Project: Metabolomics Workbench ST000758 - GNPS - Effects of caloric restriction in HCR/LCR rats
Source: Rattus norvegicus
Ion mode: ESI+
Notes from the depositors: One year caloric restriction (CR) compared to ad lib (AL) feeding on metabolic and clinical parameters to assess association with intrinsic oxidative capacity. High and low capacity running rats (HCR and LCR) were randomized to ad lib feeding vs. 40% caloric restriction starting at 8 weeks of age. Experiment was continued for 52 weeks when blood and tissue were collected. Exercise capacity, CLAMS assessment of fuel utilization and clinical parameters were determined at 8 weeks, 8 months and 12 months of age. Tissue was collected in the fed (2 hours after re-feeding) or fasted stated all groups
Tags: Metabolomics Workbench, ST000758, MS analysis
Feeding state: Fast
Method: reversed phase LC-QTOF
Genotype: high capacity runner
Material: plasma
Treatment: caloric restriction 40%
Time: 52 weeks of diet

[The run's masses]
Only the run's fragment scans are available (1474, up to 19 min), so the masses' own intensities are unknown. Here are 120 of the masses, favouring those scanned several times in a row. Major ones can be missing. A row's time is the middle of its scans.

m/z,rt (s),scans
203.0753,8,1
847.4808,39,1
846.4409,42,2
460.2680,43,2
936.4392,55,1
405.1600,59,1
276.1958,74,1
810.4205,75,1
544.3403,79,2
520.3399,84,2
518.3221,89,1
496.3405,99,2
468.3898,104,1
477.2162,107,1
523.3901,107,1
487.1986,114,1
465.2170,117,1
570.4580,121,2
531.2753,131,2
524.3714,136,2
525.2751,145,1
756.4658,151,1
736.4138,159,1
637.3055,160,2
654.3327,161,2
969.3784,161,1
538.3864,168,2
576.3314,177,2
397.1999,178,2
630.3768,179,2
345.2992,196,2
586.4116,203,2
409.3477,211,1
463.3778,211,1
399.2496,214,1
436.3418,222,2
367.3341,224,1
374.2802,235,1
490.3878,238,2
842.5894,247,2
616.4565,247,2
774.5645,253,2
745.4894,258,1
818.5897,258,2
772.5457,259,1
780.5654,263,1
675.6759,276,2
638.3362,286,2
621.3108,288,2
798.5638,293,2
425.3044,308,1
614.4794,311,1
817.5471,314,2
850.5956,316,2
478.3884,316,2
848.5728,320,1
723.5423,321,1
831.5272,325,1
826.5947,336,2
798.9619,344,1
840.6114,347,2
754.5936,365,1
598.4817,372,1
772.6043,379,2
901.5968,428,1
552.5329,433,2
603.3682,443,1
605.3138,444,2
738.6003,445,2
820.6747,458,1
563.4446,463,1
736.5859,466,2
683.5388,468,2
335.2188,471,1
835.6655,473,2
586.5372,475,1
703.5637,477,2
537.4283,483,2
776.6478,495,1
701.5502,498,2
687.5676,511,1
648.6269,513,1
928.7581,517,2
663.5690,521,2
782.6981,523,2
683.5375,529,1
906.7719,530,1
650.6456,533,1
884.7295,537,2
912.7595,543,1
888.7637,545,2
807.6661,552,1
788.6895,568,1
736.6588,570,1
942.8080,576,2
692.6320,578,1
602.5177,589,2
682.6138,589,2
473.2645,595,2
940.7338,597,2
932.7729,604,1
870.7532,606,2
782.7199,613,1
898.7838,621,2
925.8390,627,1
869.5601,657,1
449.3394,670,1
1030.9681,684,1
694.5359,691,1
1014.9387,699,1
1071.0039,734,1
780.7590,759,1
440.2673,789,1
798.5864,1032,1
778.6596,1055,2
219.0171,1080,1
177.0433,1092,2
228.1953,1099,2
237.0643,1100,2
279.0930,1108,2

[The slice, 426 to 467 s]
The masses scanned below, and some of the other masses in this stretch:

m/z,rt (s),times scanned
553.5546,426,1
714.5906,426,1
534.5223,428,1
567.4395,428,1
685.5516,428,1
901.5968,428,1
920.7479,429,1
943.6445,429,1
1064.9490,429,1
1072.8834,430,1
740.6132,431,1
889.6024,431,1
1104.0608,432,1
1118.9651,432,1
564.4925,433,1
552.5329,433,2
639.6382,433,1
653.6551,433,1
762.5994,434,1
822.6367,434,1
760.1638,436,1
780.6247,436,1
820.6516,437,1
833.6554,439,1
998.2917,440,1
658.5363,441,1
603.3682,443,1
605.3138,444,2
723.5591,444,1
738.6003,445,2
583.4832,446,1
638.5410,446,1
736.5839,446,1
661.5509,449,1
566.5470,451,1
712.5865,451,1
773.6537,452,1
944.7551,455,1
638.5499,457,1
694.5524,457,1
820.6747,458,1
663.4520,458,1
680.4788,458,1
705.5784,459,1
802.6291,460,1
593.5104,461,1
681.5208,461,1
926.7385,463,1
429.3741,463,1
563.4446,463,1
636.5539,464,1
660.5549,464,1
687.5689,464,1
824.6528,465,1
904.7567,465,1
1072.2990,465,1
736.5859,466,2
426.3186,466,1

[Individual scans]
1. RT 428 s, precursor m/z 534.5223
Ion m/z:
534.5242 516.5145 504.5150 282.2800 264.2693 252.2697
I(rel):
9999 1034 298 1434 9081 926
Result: Composition C35H68NO2+; not identified further. (p = 1.00). Likely class: Sphingolipids.
Annotated peaks: 252.2697 = C17H34N+ | 264.2693 = C18H34N+ | 282.2800 = C18H36NO+ | 516.5145 = C35H66NO+ (loss of H2O) | 534.5242 = C35H68NO2+ precursor

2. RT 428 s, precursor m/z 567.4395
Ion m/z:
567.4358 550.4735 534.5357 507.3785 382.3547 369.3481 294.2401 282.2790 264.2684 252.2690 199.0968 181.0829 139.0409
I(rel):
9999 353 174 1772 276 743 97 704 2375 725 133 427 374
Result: Ion formula probably C35H60NaO4+. Another ion of the same compound would help confirm this.

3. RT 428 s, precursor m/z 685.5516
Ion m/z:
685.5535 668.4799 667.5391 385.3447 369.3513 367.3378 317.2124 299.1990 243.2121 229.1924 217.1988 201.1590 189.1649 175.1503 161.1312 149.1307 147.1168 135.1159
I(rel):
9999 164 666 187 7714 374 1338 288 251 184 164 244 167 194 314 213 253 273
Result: Ion formula probably C47H73O3+. (p = 0.57).
Annotated peaks: 317.2124 = C20H29O3+ | 367.3378 = C27H43+ | 369.3513 = C27H45+ | 685.5535 = C47H73O3+ precursor
Candidates, with the chance of each: CCCCCC(O)C=CC1C(=O)C=CC1CC=CCCCC(=O)OC1CCC2(C)C(=CCC3C2CCC2(C)C(C(C)CCCC(C)C)CCC32)C1 as [M+H-H2O]+: 12% | CCCCCC=CC=C1C(=O)C=CC1CC=CCCCC(=O)OC1CCC2(C)C(=CCC3C2CCC2(C)C(C(C)CCCC(C)C)CCC32)C1 as [M+H]+ (in silico): 5% | CCCCCC(O)C=CC1C(O)CC(=O)C1CC=CCCCC(=O)OC1CCC2(C)C(=CCC3C2CCC2(C)C(C(C)CCCC(C)C)CCC32)C1 as [M+H-2H2O]+: 5% | something else: 78%

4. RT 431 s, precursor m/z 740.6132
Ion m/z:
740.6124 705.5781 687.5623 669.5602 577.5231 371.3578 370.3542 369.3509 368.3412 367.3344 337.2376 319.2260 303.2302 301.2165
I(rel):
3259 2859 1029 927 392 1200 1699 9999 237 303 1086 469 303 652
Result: Likely formula C47H78O5 ([M+NH4]+, ion C47H82NO5+). (p = 0.78).
Annotated peaks: 301.2165 = C20H29O2+ | 319.2260 = C20H31O3+ | 337.2376 = C20H33O4+ | 369.3509 = C27H45+ | 669.5602 = C47H73O2+ | 740.6124 = C47H82NO5+ precursor

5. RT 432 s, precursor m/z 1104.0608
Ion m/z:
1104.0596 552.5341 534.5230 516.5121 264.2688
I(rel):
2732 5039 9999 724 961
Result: Ion formula probably C70H139N2O6+. Some main peaks are unassigned, so the spectrum may be mixed.

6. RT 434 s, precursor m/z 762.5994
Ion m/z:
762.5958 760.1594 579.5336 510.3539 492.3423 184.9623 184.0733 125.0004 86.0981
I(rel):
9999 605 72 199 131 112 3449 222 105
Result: Lipid: PC 34:0 (C42H84NO8P, [M+H]+).
Annotated peaks: 125.0004 = C2H6O4P+ | 184.0733 = C5H15NO4P+ | 510.3539 = C25H53NO7P+ | 762.5958 = C42H85NO8P+ precursor

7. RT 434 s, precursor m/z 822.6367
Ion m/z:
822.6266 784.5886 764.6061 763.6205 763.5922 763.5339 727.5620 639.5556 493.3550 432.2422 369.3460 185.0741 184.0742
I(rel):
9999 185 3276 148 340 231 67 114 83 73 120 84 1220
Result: Likely the lipid PC O-40:5 (C48H88NO7P, [M+H]+). (p = 0.75).
Annotated peaks: 184.0742 = C5H15NO4P+ | 763.5922 = C45H82NO6P+• | 764.6061 = C46H85O6P+•

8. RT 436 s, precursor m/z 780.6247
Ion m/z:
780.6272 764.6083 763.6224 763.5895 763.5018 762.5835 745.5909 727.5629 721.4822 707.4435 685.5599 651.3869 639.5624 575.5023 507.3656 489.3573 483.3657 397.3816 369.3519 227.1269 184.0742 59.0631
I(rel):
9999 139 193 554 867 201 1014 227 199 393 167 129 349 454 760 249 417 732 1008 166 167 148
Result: Losses from the precursor: H2O + NH3 to 745.5909.

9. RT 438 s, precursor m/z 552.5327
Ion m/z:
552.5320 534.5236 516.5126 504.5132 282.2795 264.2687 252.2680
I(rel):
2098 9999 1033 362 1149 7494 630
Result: Cer 18:1;O2/17:0, C35H69NO3, [M+H]+; ceramide by its class-specific fragments.
Annotated peaks: 252.2680 = C17H34N+ | 264.2687 = C18H34N+ | 282.2795 = C18H36NO+ | 516.5126 = C35H66NO+ (loss of 2 H2O) | 534.5236 = C35H68NO2+ (loss of H2O) | 552.5320 = C35H70NO3+ precursor

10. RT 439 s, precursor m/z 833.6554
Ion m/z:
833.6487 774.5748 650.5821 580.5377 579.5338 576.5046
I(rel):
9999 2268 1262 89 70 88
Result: [M+Na]+ of SM 42:3;O2, C47H91N2O6P. (p = 0.97).
Annotated peaks: 774.5748 = C44H82NNaO6P+ (loss of C3H9N) | 833.6487 = C47H91N2NaO6P+ precursor

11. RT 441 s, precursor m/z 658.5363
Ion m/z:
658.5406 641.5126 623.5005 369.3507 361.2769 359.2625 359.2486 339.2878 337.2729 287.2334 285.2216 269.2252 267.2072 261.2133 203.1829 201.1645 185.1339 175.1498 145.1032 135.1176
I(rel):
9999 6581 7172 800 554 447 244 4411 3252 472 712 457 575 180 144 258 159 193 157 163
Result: Level 3: DG 38:6 | C41H68O5 | [M+NH4]+. Sum composition; the individual chains are not resolved.
Annotated peaks: 285.2216 = C20H29O+ | 337.2729 = C21H37O3+ | 369.3507 = C27H45+ | 641.5126 = C41H69O5+ (loss of NH3) | 658.5406 = C41H72NO5+ precursor

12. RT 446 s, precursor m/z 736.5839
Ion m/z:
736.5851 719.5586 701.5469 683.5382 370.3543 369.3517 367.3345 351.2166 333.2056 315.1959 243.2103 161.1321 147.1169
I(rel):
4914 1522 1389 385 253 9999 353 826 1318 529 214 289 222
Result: Likely formula C47H74O5 ([M+NH4]+, ion C47H78NO5+). (p = 0.94). Likely class: Steroids and steroid derivatives.
Annotated peaks: 315.1959 = C20H27O3+ | 333.2056 = C20H29O4+ | 351.2166 = C20H31O5+ | 369.3517 = C27H45+ | 719.5586 = C47H75O5+ (loss of NH3) | 736.5851 = C47H78NO5+ precursor

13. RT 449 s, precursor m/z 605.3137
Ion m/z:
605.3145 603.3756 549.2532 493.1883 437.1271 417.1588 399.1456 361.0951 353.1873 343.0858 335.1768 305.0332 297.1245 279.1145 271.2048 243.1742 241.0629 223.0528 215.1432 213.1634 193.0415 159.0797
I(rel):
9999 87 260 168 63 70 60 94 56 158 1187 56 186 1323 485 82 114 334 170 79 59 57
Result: Tentative: Bis (2,4-di-tert-butylphenyl) pentaerythritol diphosphite (C33H50O6P2, [M+H]+), CC(C)(C)c1cc(C(C)(C)C)ccc1OP1OCC2(CO1)COP(Oc1ccc(C(C)(C)C)cc1C(C)(C)C)OC2, or a close isomer.
Annotated peaks: 213.1634 = C16H21+ | 215.1432 = C15H19O+ | 223.0528 = C11H12O3P+ | 243.1742 = C17H23O+ | 271.2048 = C19H27O+ | 279.1145 = C15H20O3P+ | 605.3145 = C33H51O6P2+ precursor

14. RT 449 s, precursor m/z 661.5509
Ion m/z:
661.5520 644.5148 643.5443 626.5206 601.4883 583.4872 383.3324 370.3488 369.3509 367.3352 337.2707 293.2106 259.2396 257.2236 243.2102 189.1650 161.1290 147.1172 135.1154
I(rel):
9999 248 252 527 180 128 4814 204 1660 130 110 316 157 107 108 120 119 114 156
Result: C40H73N2O5+ fits the precursor's mass; [M+H]+ of C40H72N2O5. Structure not assigned.
Annotated peaks: 293.2106 = C18H29O3+ | 369.3509 = C27H45+ | 370.3488 = C26H44N+ | 383.3324 = C27H43O+ | 643.5443 = C40H71N2O4+ (loss of H2O) | 661.5520 = C40H73N2O5+ precursor

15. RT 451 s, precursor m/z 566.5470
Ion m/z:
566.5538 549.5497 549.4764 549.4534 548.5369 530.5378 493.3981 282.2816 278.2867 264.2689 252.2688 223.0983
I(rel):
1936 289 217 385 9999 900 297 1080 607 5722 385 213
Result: The fragments point to ceramide: Cer 18:1;O2/18:0, C36H71NO3, [M+H]+.
Annotated peaks: 264.2689 = C18H34N+ | 566.5538 = C36H72NO3+ precursor

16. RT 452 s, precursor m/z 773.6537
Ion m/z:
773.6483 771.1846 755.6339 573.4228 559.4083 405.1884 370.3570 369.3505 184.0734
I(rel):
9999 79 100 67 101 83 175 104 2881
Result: SM 39:1;O2, C44H89N2O6P, [M+H]+; sphingomyelin by its class-specific fragments.
Annotated peaks: 184.0734 = C5H15NO4P+ | 773.6483 = C44H90N2O6P+ precursor

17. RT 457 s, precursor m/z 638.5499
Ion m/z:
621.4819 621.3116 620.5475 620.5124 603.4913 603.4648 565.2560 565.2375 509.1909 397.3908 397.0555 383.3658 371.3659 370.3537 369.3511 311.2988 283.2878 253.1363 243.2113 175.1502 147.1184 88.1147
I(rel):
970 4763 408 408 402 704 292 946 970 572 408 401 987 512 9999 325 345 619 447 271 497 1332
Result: Likely formula C42H68O3 ([M+NH4]+, ion C42H72NO3+). (p = 0.93). Likely class: Steroids and steroid derivatives.
Annotated peaks: 243.2113 = C18H27+ | 369.3511 = C27H45+ | 371.3659 = C27H47+ | 383.3658 = C28H47+

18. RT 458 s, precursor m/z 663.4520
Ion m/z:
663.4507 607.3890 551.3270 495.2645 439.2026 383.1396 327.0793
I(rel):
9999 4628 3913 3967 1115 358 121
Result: Tris(2,4-di-tert-butylphenyl)phosphate, C42H63O4P, [M+H]+, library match (level 2). SMILES CC(C)(C)c1ccc(OP(=O)(Oc2ccc(C(C)(C)C)cc2C(C)(C)C)Oc2ccc(C(C)(C)C)cc2C(C)(C)C)c(C(C)(C)C)c1.
Annotated peaks: 383.1396 = C22H24O4P+ | 439.2026 = C26H32O4P+ | 495.2645 = C30H40O4P+ | 551.3270 = C34H48O4P+ | 607.3890 = C38H56O4P+ (loss of C4H8) | 663.4507 = C42H64O4P+ precursor

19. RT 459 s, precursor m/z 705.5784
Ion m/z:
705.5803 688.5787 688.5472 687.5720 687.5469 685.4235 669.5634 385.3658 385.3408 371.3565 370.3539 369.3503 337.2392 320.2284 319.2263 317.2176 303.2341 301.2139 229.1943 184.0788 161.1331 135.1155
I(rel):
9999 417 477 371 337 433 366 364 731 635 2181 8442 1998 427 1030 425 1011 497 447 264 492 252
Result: Composition C47H77O4+; not identified further. (p = 0.95). Likely class: Steroids and steroid derivatives.
Annotated peaks: 161.1331 = C12H17+ | 229.1943 = C17H25+ | 303.2341 = C20H31O2+ | 319.2263 = C20H31O3+ | 337.2392 = C20H33O4+ | 369.3503 = C27H45+ | 669.5634 = C47H73O2+ (loss of 2 H2O) | 687.5720 = C47H75O3+ (loss of H2O) | 705.5803 = C47H77O4+ precursor

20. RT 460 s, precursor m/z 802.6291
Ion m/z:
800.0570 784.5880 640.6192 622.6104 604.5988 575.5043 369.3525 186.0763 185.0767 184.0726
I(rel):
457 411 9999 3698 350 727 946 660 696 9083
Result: Lipid: PC 37:1 (C45H88NO8P, [M+H]+).
Annotated peaks: 184.0726 = C5H15NO4P+ | 369.3525 = C27H45+ | 575.5043 = C37H67O4+

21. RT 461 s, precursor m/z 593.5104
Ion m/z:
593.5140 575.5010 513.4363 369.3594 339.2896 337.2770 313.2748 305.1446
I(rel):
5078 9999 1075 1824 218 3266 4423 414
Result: Likely formula C37H68O5 ([M+H]+, ion C37H69O5+). (p = 0.98). Likely class: Glycerolipids.
Annotated peaks: 313.2748 = C19H37O3+ | 575.5010 = C37H67O4+ (loss of H2O) | 593.5140 = C37H69O5+ precursor

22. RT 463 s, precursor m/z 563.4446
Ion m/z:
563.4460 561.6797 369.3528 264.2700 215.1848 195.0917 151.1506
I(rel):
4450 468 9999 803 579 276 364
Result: Composition C38H59O3+; not identified further. Another ion of the same compound would help confirm this. (p = 0.91).
Annotated peaks: 369.3528 = C27H45+ | 563.4460 = C38H59O3+ precursor

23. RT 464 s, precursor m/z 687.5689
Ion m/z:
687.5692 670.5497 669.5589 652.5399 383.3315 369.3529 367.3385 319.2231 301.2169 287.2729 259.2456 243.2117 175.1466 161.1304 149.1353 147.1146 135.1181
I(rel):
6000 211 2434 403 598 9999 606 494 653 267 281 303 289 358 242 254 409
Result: Likely formula C47H74O3 ([M+H]+, ion C47H75O3+). (p = 0.91). Likely class: Steroids and steroid derivatives.
Annotated peaks: 301.2169 = C20H29O2+ | 367.3385 = C27H43+ | 369.3529 = C27H45+ | 383.3315 = C27H43O+ | 669.5589 = C47H73O2+ (loss of H2O) | 687.5692 = C47H75O3+ precursor

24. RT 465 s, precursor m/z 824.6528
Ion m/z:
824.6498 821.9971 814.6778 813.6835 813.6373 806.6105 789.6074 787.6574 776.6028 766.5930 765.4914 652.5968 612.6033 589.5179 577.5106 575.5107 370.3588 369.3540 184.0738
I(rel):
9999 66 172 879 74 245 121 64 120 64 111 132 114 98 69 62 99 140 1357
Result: ether phosphatidylcholine; PC O-40:4; C48H90NO7P; [M+H]+.
Annotated peaks: 184.0738 = C5H15NO4P+ | 369.3540 = C27H45+ | 589.5179 = C38H69O4+ | 824.6498 = C48H91NO7P+ precursor

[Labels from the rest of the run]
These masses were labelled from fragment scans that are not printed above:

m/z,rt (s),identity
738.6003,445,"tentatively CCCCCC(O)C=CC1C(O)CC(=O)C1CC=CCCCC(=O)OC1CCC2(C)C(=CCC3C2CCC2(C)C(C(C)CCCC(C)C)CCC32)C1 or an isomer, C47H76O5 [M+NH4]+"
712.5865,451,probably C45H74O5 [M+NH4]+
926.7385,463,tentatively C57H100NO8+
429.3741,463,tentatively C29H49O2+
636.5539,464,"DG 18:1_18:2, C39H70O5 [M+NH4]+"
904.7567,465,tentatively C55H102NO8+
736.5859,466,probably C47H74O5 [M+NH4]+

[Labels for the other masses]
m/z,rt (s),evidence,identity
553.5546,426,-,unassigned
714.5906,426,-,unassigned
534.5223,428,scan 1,C35H68NO2+
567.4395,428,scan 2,tentatively C35H60NaO4+
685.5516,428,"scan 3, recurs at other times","tentatively C47H73O3+ (perhaps background, or a peak's tail)"
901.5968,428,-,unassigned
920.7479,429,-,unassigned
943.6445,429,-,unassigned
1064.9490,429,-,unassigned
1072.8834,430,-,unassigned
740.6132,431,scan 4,probably C47H78O5 [M+NH4]+
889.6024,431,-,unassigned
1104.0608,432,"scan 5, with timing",probably [2M+H]+ of the molecule that gives 552.5329 (Cer 18:1;O2/17:0)
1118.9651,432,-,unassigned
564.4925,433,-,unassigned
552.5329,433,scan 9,"Cer 18:1;O2/17:0, C35H69NO3 [M+H]+"
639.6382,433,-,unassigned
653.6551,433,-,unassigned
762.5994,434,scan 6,"PC 34:0, C42H84NO8P [M+H]+"
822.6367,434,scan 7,"likely PC O-40:5, C48H88NO7P [M+H]+"
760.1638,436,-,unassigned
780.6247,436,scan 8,unassigned
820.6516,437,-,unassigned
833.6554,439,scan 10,"SM 42:3;O2, C47H91N2O6P [M+Na]+"
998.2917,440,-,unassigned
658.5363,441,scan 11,"DG 38:6, C41H68O5 [M+NH4]+"
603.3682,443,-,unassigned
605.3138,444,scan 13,"tentatively Bis (2,4-di-tert-butylphenyl) pentaerythritol diphosphite or an isomer, C33H50O6P2 [M+H]+, usually a lab contaminant"
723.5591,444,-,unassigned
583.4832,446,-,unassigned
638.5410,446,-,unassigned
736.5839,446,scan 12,probably C47H74O5 [M+NH4]+
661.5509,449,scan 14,probably C40H72N2O5 [M+H]+
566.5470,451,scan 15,"Cer 18:1;O2/18:0, C36H71NO3 [M+H]+"
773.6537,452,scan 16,"SM 39:1;O2, C44H89N2O6P [M+H]+"
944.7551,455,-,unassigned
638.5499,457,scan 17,probably C42H68O3 [M+NH4]+
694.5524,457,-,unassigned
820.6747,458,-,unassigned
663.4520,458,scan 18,"putatively Tris(2,4-di-tert-butylphenyl)phosphate, C42H63O4P [M+H]+, usually a lab contaminant"
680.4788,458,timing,"probably [M+NH4]+ of the molecule that gives 663.4520 (putatively Tris(2,4-di-tert-butylphenyl)phosphate), usually a lab contaminant"
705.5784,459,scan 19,C47H77O4+
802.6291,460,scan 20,"PC 37:1, C45H88NO8P [M+H]+"
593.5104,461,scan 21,probably C37H68O5 [M+H]+
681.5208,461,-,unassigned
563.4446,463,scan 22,probably C38H59O3+
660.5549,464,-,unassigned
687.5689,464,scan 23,probably C47H74O3 [M+H]+
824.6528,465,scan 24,"PC O-40:4, C48H90NO7P [M+H]+"
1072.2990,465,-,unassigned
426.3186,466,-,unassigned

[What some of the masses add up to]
- At 433 s, 2 masses probably come from one molecule, Cer 18:1;O2/17:0 (C35H69NO3): 552.5329 [M+H]+ and 1104.0608 [2M+H]+.
- At 458 s, 2 masses probably come from one molecule, putatively Tris(2,4-di-tert-butylphenyl)phosphate (C42H63O4P), usually a lab contaminant: 663.4520 [M+H]+ and 680.4788 [M+NH4]+.